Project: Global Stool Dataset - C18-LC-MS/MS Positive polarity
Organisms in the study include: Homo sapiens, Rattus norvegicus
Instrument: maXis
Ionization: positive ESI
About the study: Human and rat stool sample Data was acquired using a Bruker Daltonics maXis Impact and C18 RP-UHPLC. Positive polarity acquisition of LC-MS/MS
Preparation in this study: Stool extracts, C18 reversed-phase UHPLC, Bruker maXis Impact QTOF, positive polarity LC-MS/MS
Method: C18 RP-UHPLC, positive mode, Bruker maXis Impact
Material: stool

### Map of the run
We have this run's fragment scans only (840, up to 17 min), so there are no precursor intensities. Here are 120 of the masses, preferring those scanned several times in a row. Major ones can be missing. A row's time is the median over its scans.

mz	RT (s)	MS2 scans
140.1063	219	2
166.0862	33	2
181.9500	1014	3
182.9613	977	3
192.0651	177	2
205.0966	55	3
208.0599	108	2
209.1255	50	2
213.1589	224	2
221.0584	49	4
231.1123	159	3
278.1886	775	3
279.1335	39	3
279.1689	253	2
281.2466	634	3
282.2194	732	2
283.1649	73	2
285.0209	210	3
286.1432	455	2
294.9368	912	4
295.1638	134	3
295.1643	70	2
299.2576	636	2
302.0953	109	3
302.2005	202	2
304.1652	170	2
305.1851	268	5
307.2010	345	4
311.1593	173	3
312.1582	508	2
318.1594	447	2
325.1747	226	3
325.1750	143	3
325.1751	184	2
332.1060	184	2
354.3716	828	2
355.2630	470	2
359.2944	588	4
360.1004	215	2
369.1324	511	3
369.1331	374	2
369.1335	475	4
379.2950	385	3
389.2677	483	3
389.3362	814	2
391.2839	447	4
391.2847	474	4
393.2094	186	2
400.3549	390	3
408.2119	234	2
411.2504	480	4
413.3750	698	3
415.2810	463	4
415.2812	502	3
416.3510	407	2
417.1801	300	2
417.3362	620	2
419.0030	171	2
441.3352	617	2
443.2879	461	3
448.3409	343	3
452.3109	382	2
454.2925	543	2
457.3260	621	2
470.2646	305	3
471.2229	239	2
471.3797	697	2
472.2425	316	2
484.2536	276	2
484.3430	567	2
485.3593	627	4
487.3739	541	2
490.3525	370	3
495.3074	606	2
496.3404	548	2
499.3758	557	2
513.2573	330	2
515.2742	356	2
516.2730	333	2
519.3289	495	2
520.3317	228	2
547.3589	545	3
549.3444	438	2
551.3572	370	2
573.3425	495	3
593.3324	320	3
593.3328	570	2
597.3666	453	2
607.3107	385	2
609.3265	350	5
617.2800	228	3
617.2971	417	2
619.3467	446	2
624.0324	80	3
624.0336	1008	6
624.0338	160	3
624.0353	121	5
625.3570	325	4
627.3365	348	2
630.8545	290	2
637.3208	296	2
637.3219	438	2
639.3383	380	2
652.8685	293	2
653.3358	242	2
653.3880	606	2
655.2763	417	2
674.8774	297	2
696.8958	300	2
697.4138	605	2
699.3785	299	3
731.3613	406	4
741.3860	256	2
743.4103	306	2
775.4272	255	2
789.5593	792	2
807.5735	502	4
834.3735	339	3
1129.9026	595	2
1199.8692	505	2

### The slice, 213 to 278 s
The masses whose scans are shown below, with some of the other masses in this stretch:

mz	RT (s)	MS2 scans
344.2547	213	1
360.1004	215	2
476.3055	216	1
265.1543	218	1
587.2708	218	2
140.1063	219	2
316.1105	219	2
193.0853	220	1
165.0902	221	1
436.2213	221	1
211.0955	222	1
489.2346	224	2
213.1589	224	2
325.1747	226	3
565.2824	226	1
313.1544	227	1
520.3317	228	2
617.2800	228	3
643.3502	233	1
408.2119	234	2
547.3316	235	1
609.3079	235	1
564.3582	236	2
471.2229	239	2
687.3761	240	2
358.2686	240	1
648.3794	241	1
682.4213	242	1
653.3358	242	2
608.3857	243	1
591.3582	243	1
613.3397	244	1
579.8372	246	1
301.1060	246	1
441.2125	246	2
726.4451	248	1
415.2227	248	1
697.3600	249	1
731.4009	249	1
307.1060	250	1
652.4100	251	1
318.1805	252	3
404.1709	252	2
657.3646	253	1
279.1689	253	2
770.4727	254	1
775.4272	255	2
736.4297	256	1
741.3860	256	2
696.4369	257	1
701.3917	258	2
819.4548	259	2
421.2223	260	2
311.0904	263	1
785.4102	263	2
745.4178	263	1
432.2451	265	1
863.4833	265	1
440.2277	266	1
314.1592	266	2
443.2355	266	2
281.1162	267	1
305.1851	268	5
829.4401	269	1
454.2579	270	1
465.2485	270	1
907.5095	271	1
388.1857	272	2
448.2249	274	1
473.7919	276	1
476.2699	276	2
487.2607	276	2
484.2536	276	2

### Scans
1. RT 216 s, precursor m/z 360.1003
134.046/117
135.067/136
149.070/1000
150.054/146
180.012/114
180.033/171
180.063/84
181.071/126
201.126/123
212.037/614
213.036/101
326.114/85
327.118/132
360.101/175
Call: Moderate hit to Omeprazole sulfide 5-carboxylic acid, c1nc(CSc2nc3ccc(OC)cc3[nH]2)c(C)c(OC)c1C(=O)O; C17H17N3O4S as [M+H]+. The formula is firmer than the structure.
Fragment ions: 134.046 C7H6N2O+• | 135.067 C8H9NO+• | 149.070 C8H9N2O+ | 150.054 C8H8NO2+ | 212.037 C9H10NO3S+ loss of C8H8N2O | 360.101 C17H18N3O4S+ (precursor)

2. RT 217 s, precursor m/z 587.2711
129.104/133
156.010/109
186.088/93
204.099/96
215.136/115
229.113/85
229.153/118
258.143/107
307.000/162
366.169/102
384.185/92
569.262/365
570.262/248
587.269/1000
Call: Not annotated.

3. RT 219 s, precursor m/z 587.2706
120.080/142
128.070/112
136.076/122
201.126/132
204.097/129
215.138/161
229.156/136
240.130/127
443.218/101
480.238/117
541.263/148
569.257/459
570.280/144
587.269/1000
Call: Ranked ion formulas (unconfirmed): C29H39N4O9+ 0.21. Precursor loses CH2O2 to 541.263. By mass alone: 136.076 C8H10NO+, 128.070 C6H10NO2+, 120.080 C8H10N+. Commonly read as 136.076 (tyrosine immonium), 120.080 (phenylalanine immonium), though other structures fit.

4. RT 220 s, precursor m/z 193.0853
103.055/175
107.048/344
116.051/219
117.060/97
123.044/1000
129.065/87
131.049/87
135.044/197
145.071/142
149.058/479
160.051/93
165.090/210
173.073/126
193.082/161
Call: Composition C11H13O3+; not identified further.
Fragment ions: 103.055 C8H7+ loss of C3H6O3 | 107.048 C7H7O+ loss of C4H6O2 | 123.044 C7H7O2+ loss of C4H6O | 131.049 C9H7O+ loss of C2H6O2 | 135.044 C8H7O2+ loss of C3H6O | 149.058 C9H9O2+ loss of C2H4O | 165.090 C10H13O2+ loss of CO

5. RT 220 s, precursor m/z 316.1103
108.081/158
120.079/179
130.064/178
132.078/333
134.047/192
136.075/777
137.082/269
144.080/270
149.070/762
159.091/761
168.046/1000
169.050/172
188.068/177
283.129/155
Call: [M+H]+ of C16H17N3O2S; best candidate, uncertain: Omeprazole 4-desmethylthioether, COc1ccc2nc(SCc3[nH]cc(C)c(=O)c3C)[nH]c2c1. Class: Benzimidazoles.
Candidates for C16H17N3O2S [M+H]+, with the chance of each: Omeprazole 4-desmethylthioether, COc1ccc2nc(SCc3[nH]cc(C)c(=O)c3C)[nH]c2c1 60% | not listed 40%
Fragment ions: 108.081 C7H10N+ | 130.064 C9H8N+ loss of C7H10N2O2S | 134.047 C7H6N2O+• | 136.075 C8H10NO+ loss of C8H8N2OS | 144.080 C10H10N+ loss of C6H8N2O2S | 149.070 C8H9N2O+ loss of C8H9NOS | 159.091 C10H11N2+ loss of C6H7NO2S | 168.046 C8H10NOS+ loss of C8H8N2O | 283.129 C16H17N3O2+•

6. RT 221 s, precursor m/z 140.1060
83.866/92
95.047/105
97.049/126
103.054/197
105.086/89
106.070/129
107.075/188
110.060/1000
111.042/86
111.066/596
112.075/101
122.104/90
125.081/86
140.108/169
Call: Best ion formula, uncertain: C8H14NO+. The call may need more than this one scan. Much of the strong signal is not assigned to this ion.

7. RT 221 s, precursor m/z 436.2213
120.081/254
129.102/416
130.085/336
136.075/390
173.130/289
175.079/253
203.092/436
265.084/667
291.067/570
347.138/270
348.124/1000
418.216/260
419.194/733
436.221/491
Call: Best ion formula, uncertain: C25H30N3O4+.
Fragment ions: 120.081 C8H10N+ | 129.102 C6H13N2O+ | 130.085 C6H12NO2+ | 136.075 C8H10NO+ | 347.138 C21H19N2O3+ loss of C4H11NO | 348.124 C21H18NO4+ loss of C4H12N2 | 419.194 C25H27N2O4+ loss of NH3 | 436.221 C25H30N3O4+ (precursor)

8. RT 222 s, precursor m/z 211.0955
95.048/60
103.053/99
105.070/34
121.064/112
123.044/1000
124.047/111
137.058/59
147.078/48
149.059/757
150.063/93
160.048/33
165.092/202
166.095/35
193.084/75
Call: [M+H]+ of C11H14O4; best candidate, uncertain: O=C(O)CCCCc1cc(O)cc(O)c1.
Candidates for C11H14O4 [M+H]+, with the chance of each: O=C(O)CCCCc1cc(O)cc(O)c1 58% | 5-34DiHydroxyPhenylValeric acid, O=C(O)CCCCc1ccc(O)c(O)c1 6% | not listed 36%
Fragment ions: 95.048 C6H7O+ loss of C5H8O3 | 103.053 C8H7+ loss of C3H8O4 | 121.064 C8H9O+ loss of C3H6O3 | 123.044 C7H7O2+ loss of C4H8O2 | 149.059 C9H9O2+ loss of C2H6O2

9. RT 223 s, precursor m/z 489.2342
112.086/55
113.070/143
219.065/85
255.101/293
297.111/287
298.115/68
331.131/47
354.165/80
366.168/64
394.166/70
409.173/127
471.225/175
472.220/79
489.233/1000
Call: Precursor loses H2O to 471.225. By mass alone: 113.070 C5H9N2O+, 112.086 C5H10N3+.

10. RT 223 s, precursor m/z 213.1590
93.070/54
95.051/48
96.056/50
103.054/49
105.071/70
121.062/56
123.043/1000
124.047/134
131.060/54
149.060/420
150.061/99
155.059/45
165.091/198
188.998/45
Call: By mass alone: 93.070 C7H9+.

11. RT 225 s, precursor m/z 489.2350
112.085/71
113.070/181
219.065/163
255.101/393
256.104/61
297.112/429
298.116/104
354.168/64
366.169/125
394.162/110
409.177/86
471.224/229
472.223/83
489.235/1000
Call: Ranked ion formulas (unconfirmed): C27H34N2NaO5+ 0.25; C22H38N2O8P+ 0.08. Precursor loses H2O to 471.224. By mass alone: 113.070 C5H9N2O+.

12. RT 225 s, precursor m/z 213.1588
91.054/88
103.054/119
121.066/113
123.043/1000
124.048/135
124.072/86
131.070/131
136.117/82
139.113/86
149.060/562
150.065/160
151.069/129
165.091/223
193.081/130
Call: Best ion formula, uncertain: C11H21N2O2+. Much of the strong signal is not assigned to this ion.

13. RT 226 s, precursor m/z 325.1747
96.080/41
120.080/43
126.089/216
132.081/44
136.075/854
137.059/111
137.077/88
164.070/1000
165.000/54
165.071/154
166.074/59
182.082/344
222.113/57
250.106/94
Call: Best ion formula, uncertain: C16H25N2O5+. The call may need more than this one scan.
Fragment ions: 96.080 C6H10N+ | 120.080 C8H10N+ | 136.075 C8H10NO+ loss of C8H15NO4 | 137.059 C8H9O2+ loss of C8H16N2O3 | 164.070 C9H10NO2+ loss of C7H15NO3 | 250.106 C13H16NO4+ loss of C3H9NO

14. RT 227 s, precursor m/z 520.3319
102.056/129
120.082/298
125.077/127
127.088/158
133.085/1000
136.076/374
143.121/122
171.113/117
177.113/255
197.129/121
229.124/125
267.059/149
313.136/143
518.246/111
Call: Best ion formula, uncertain: C22H50NO12+.

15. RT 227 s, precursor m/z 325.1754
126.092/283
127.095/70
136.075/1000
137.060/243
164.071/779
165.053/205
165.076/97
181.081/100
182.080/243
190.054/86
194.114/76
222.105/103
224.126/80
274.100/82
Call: Best ion formula, uncertain: C16H25N2O5+. The call may need more than this one scan.
Fragment ions: 136.075 C8H10NO+ loss of C8H15NO4 | 164.071 C9H10NO2+ loss of C7H15NO3 | 165.053 C9H9O3+ loss of C7H16N2O2 | 181.081 C5H13N2O5+ loss of C11H12 | 182.080 C9H12NO3+ loss of C7H13NO2 | 224.126 C12H18NO3+ loss of C4H7NO2

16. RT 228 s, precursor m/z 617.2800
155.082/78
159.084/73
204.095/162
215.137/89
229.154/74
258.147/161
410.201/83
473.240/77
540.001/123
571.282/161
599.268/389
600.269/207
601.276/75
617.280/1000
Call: Precursor loses H2O to 599.268.

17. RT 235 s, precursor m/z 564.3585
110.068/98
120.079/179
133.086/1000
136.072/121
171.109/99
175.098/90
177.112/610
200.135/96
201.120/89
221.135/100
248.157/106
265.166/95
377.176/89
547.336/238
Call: Likely dodecaethylene glycol, OCCOCCOCCOCCOCCOCCOCCOCCOCCOCCOCCOCCO (C24H50O13, [M+NH4]+). Class: Organooxygen compounds.
Candidates for C24H50O13 [M+NH4]+, with the chance of each: dodecaethylene glycol, OCCOCCOCCOCCOCCOCCOCCOCCOCCOCCOCCOCCO 82% | not listed 18%
Fragment ions: 133.086 C6H13O3+ (*CCOCCOCCO) | 177.112 C8H17O4+ (*CCOCCOCCOCCO)

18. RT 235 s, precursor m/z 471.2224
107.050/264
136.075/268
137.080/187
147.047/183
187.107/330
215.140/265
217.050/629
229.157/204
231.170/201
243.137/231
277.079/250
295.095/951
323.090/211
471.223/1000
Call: Ion C24H31N4O6+, likely [M+H]+ of C24H30N4O6; structure open. A better scan would help confirm this.
Fragment ions: 136.075 C8H10NO+ | 137.080 C5H13O4+ | 187.107 C8H15N2O3+ | 215.140 C13H17N3+• | 229.157 C16H21O+ | 231.170 C11H23N2O3+ | 243.137 C16H19O2+ | 295.095 C18H15O4+ loss of C6H16N4O2 | 323.090 C19H15O5+ loss of C5H16N4O | 471.223 C24H31N4O6+ (precursor)

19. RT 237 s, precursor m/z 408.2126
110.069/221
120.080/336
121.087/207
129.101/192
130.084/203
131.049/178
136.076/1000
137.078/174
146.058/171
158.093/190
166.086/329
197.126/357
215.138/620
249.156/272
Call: Ion C20H30N3O6+, likely [M+H]+ of C20H29N3O6; structure open. A better scan would help confirm this.
Candidates for C20H29N3O6 [M+H]+, with the chance of each: Glu-Ile-Phe, CCC(C)C(NC(=O)C(N)CCC(=O)O)C(=O)NC(Cc1ccccc1)C(=O)O 12% | Glu-Leu-Phe, CC(C)CC(NC(=O)C(N)CCC(=O)O)C(=O)NC(Cc1ccccc1)C(=O)O 6% | not listed 82%
Fragment ions: 120.080 C8H10N+ | 129.101 C6H13N2O+ | 131.049 C9H7O+ | 136.076 C8H10NO+ | 166.086 C9H12NO2+ | 215.138 C10H19N2O3+ loss of C10H11NO3

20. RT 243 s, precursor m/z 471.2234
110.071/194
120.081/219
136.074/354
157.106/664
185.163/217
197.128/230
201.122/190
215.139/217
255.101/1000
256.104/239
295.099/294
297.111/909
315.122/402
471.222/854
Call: Ion C24H31N4O6+, likely [M+H]+ of C24H30N4O6; structure open. A better scan would help confirm this.
Fragment ions: 110.071 C5H8N3+ | 120.081 C8H10N+ | 136.074 C6H8N4+• | 197.128 C10H17N2O2+ | 201.122 C9H17N2O3+ | 215.139 C10H19N2O3+ | 255.101 C16H15O3+ | 295.099 C21H13NO+• | 297.111 C18H17O4+ loss of C6H14N4O2 | 315.122 C18H19O5+ loss of C6H12N4O | 471.222 C24H31N4O6+ (precursor)

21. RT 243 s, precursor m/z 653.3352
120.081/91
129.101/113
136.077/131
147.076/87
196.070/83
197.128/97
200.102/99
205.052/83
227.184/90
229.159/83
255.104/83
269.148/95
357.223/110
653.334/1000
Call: Level 4: C36H41FN8O3 | [M+H]+.
Fragment ions: 129.101 C6H13N2O+ | 136.077 C5H11FNO2+ | 147.076 C5H11N2O3+ | 197.128 C10H17N2O2+ | 200.102 C8H14N3O3+ | 205.052 C9H6FN4O+ | 255.104 C14H12FN4+ | 357.223 C23H30FO2+ | 653.334 C36H42FN8O3+ (precursor)

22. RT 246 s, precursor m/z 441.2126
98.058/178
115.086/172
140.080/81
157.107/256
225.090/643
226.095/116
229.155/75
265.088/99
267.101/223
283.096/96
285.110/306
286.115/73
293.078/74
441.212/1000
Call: Ranked ion formulas (unconfirmed): C23H29N4O5+ 0.74. If right, neutral C23H28N4O5, [M+H]+. Assuming C23H29N4O5+: peaks explained: 285.110 C17H17O4+, 283.096 C17H15O4+, 267.101 C17H15O3+, 229.155 C11H21N2O3+, 225.090 C15H13O2+, 157.107 C6H13N4O+, 115.086 C5H11N2O+.

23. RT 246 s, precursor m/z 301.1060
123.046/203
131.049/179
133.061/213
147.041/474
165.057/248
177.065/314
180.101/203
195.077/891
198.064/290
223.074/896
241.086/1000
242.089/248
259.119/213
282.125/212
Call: Precursor loses C2H4O2 to 241.086.

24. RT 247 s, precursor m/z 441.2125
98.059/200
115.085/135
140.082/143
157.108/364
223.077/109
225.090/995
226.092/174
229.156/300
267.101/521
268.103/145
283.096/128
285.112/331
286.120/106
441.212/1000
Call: By mass alone: 157.108 C6H13N4O+.

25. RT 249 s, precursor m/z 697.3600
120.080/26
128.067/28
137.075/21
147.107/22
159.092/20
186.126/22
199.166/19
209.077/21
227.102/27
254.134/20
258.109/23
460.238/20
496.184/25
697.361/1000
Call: Best formula C38H45FN8O4 as [M+H]+; not identified further.
Fragment ions: 120.080 C8H10N+ | 137.075 C9H10F+ | 186.126 C13H16N+ | 199.166 C8H19N6+ | 209.077 C7H9N6O2+ | 496.184 C27H24N6O4+• | 697.361 C38H46FN8O4+ (precursor)

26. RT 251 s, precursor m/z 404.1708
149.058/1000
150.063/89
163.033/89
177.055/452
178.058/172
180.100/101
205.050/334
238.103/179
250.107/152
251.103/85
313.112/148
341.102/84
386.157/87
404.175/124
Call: No annotation.

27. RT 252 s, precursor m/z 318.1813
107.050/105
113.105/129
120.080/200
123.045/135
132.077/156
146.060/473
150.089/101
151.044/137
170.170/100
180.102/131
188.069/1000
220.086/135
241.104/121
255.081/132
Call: Ion C17H24N3O3+, likely [M+H]+ of C17H23N3O3; structure open.
Fragment ions: 107.050 C7H7O+ | 120.080 C8H10N+ loss of C9H14N2O3 | 123.045 C7H7O2+ loss of C10H17N3O | 132.077 C4H10N3O2+ loss of C13H14O | 146.060 C9H8NO+ loss of C8H16N2O2 | 180.102 C10H14NO2+ loss of C7H10N2O | 188.069 C11H10NO2+ loss of C6H14N2O | 220.086 C14H10N3+

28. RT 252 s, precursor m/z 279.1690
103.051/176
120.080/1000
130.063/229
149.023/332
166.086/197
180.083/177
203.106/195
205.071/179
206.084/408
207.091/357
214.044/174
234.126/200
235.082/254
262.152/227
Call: Best ion formula, uncertain: C15H23N2O3+.

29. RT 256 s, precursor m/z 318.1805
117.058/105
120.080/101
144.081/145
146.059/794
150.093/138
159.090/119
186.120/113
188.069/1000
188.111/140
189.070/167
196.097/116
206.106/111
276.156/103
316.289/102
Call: Best ion formula, uncertain: C17H24N3O3+. Class: Carboxylic acids and derivatives.
Fragment ions: 117.058 C8H7N+• | 120.080 C8H10N+ loss of C9H14N2O3 | 144.081 C10H10N+ loss of C7H14N2O3 | 146.059 C9H8NO+ loss of C8H16N2O2 | 159.090 C10H11N2+ loss of C7H13NO3 | 188.069 C11H10NO2+ loss of C6H14N2O | 196.097 C10H14NO3+ loss of C7H10N2

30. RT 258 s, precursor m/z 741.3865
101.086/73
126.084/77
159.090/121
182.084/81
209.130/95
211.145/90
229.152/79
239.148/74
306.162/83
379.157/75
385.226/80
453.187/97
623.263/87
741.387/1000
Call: Tentatively CCC(C)C(NC(=O)C1CCCN1C(=O)CNC(=O)C1CCCN1C(=O)C(N)Cc1ccccc1)C(=O)N1CCCC1C(=O)NC(CC(N)=O)C(=O)O or a related isomer (C36H52N8O9, [M+H]+). A better scan would help confirm this.
Fragment ions: 159.090 C10H11N2+ | 182.084 C12H10N2+• | 239.148 C10H23O6+ | 379.157 C12H23N6O8+ | 741.387 C36H53N8O9+ (precursor)

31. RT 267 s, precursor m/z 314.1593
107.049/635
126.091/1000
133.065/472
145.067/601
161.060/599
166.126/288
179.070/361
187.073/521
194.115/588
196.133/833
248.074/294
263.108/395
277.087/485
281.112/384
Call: Best ion formula, uncertain: C15H24NO6+.

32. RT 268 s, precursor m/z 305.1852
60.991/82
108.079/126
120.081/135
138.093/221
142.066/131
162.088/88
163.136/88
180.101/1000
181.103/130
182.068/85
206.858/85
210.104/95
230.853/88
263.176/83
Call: Best ion formula, uncertain: C17H25N2O3+.
Fragment ions: 60.991 CHO3+ | 180.101 C10H14NO2+ loss of C7H11NO

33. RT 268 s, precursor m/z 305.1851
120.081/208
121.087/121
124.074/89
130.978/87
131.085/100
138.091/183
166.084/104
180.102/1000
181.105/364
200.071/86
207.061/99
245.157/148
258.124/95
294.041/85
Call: Ion C17H25N2O3+, likely [M+H]+ of C17H24N2O3; structure open.
Fragment ions: 120.081 C8H10N+ loss of C9H15NO3 | 131.085 C10H11+ loss of C7H14N2O3 | 138.091 C8H12NO+ loss of C9H13NO2 | 180.102 C10H14NO2+ loss of C7H11NO

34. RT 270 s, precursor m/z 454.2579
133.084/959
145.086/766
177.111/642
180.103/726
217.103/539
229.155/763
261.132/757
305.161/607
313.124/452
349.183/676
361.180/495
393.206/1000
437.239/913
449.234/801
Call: Best ion formula, uncertain: C24H37FNO6+. A better scan would help confirm this.

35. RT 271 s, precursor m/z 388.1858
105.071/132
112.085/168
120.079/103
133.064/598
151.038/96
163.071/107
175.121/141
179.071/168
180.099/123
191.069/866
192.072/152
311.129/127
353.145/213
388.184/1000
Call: Best ion formula, uncertain: C20H26N3O5+.
Fragment ions: 133.064 C9H9O+ | 151.038 C8H7O3+ | 163.071 C5H11N2O4+ | 179.071 C13H9N+• | 191.069 C11H11O3+ loss of C9H15N3O2 | 388.184 C20H26N3O5+ (precursor)

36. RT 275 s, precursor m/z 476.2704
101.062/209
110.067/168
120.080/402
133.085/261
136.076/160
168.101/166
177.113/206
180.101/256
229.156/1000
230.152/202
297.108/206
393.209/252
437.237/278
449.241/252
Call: By mass alone: 120.080 C8H10N+. Commonly read as 120.080 (phenylalanine immonium), though other structures fit.

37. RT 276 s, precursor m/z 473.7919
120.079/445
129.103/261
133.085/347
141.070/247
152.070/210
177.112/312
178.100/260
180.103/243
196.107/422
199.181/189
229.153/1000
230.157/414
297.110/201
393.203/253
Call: By mass alone: 141.070 C11H9+, 120.079 C8H10N+. Commonly read as 120.079 (phenylalanine immonium), though other structures fit.

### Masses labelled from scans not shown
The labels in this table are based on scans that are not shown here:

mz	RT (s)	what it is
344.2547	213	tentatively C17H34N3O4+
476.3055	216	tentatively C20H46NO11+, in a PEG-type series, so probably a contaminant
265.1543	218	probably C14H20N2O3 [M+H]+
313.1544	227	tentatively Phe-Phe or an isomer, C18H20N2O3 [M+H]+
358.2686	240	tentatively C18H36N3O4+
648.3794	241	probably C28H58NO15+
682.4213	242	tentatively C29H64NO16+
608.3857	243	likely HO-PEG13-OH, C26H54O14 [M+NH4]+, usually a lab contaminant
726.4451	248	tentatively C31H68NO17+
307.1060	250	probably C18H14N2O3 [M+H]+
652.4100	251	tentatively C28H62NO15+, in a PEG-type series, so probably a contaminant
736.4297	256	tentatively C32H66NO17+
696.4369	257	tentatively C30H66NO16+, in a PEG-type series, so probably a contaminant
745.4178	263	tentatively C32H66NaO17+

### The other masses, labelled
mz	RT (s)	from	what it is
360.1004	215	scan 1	tentatively Omeprazole sulfide 5-carboxylic acid or an isomer, C17H17N3O4S [M+H]+
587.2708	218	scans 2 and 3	unknown
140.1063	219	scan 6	tentatively C8H14NO+ (the spectrum may be mixed)
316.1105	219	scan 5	tentatively Omeprazole 4-desmethylthioether, C16H17N3O2S [M+H]+
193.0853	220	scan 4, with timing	probably [M+H-H2O]+ of the molecule that gives 211.0955 (tentatively O=C(O)CCCCc1cc(O)cc(O)c1)
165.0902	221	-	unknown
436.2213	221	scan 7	tentatively C25H30N3O4+
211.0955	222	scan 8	tentatively O=C(O)CCCCc1cc(O)cc(O)c1, C11H14O4 [M+H]+
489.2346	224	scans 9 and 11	unknown
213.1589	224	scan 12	tentatively C11H21N2O2+ (the spectrum may be mixed)
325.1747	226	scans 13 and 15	tentatively C16H25N2O5+
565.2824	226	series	probably an ethoxylated polymer, one of a series with steps of C2H4O
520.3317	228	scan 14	tentatively C22H50NO12+, in a PEG-type series, so probably a contaminant
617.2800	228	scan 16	unknown
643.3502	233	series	probably an ethoxylated polymer, one of a series with steps of C2H4O
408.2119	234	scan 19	probably C20H29N3O6 [M+H]+
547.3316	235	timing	probably [M+H]+ of the molecule that gives 564.3582 (likely dodecaethylene glycol), usually a lab contaminant
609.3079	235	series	probably an ethoxylated polymer, one of a series with steps of C2H4O
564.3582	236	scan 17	likely dodecaethylene glycol, C24H50O13 [M+NH4]+, usually a lab contaminant
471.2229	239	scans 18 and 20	probably C24H30N4O6 [M+H]+
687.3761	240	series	probably an ethoxylated polymer, one of a series with steps of C2H4O
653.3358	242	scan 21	probably C36H41FN8O3 [M+H]+
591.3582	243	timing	probably [M+H]+ of the molecule that gives 608.3857 (likely HO-PEG13-OH), usually a lab contaminant
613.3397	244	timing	probably [M+Na]+ of the molecule that gives 608.3857 (likely HO-PEG13-OH), usually a lab contaminant
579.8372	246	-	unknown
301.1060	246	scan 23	unknown
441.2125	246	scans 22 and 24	unknown
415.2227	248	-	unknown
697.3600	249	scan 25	probably C38H45FN8O4 [M+H]+
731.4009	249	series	probably an ethoxylated polymer, one of a series with steps of C2H4O
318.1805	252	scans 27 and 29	probably C17H23N3O3 [M+H]+
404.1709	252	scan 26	unknown
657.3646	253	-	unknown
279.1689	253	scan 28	tentatively C15H23N2O3+
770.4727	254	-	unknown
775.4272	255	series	probably an ethoxylated polymer, one of a series with steps of C2H4O
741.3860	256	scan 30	tentatively CCC(C)C(NC(=O)C1CCCN1C(=O)CNC(=O)C1CCCN1C(=O)C(N)Cc1ccccc1)C(=O)N1CCCC1C(=O)NC(CC(N)=O)C(=O)O or an isomer, C36H52N8O9 [M+H]+
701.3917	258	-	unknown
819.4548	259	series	probably an ethoxylated polymer, one of a series with steps of C2H4O
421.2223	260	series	probably an ethoxylated polymer, one of a series with steps of C2H4O
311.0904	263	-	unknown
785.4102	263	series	probably an ethoxylated polymer, one of a series with steps of C2H4O
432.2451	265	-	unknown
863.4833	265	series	probably an ethoxylated polymer, one of a series with steps of C2H4O
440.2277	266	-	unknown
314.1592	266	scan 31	tentatively C15H24NO6+
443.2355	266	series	probably an ethoxylated polymer, one of a series with steps of C2H4O
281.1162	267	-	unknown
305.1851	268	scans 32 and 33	probably C17H24N2O3 [M+H]+
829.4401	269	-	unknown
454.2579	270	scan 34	tentatively C24H37FNO6+
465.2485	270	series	probably an ethoxylated polymer, one of a series with steps of C2H4O
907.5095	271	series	probably an ethoxylated polymer, one of a series with steps of C2H4O
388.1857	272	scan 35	tentatively C20H26N3O5+
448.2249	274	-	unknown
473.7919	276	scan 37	unknown
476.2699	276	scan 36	unknown
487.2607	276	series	probably an ethoxylated polymer, one of a series with steps of C2H4O
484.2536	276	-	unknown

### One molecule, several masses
- At 222 s, 2 masses probably come from one molecule, tentatively O=C(O)CCCCc1cc(O)cc(O)c1 (C11H14O4): 211.0955 [M+H]+ and 193.0853 [M+H-H2O]+.
- At 236 s, 2 masses probably come from one molecule, likely dodecaethylene glycol (C24H50O13), usually a lab contaminant: 564.3582 [M+NH4]+ and 547.3316 [M+H]+.
- At 243 s, 3 masses probably come from one molecule, likely HO-PEG13-OH (C26H54O14), usually a lab contaminant: 608.3857 [M+NH4]+, 591.3582 [M+H]+ and 613.3397 [M+Na]+.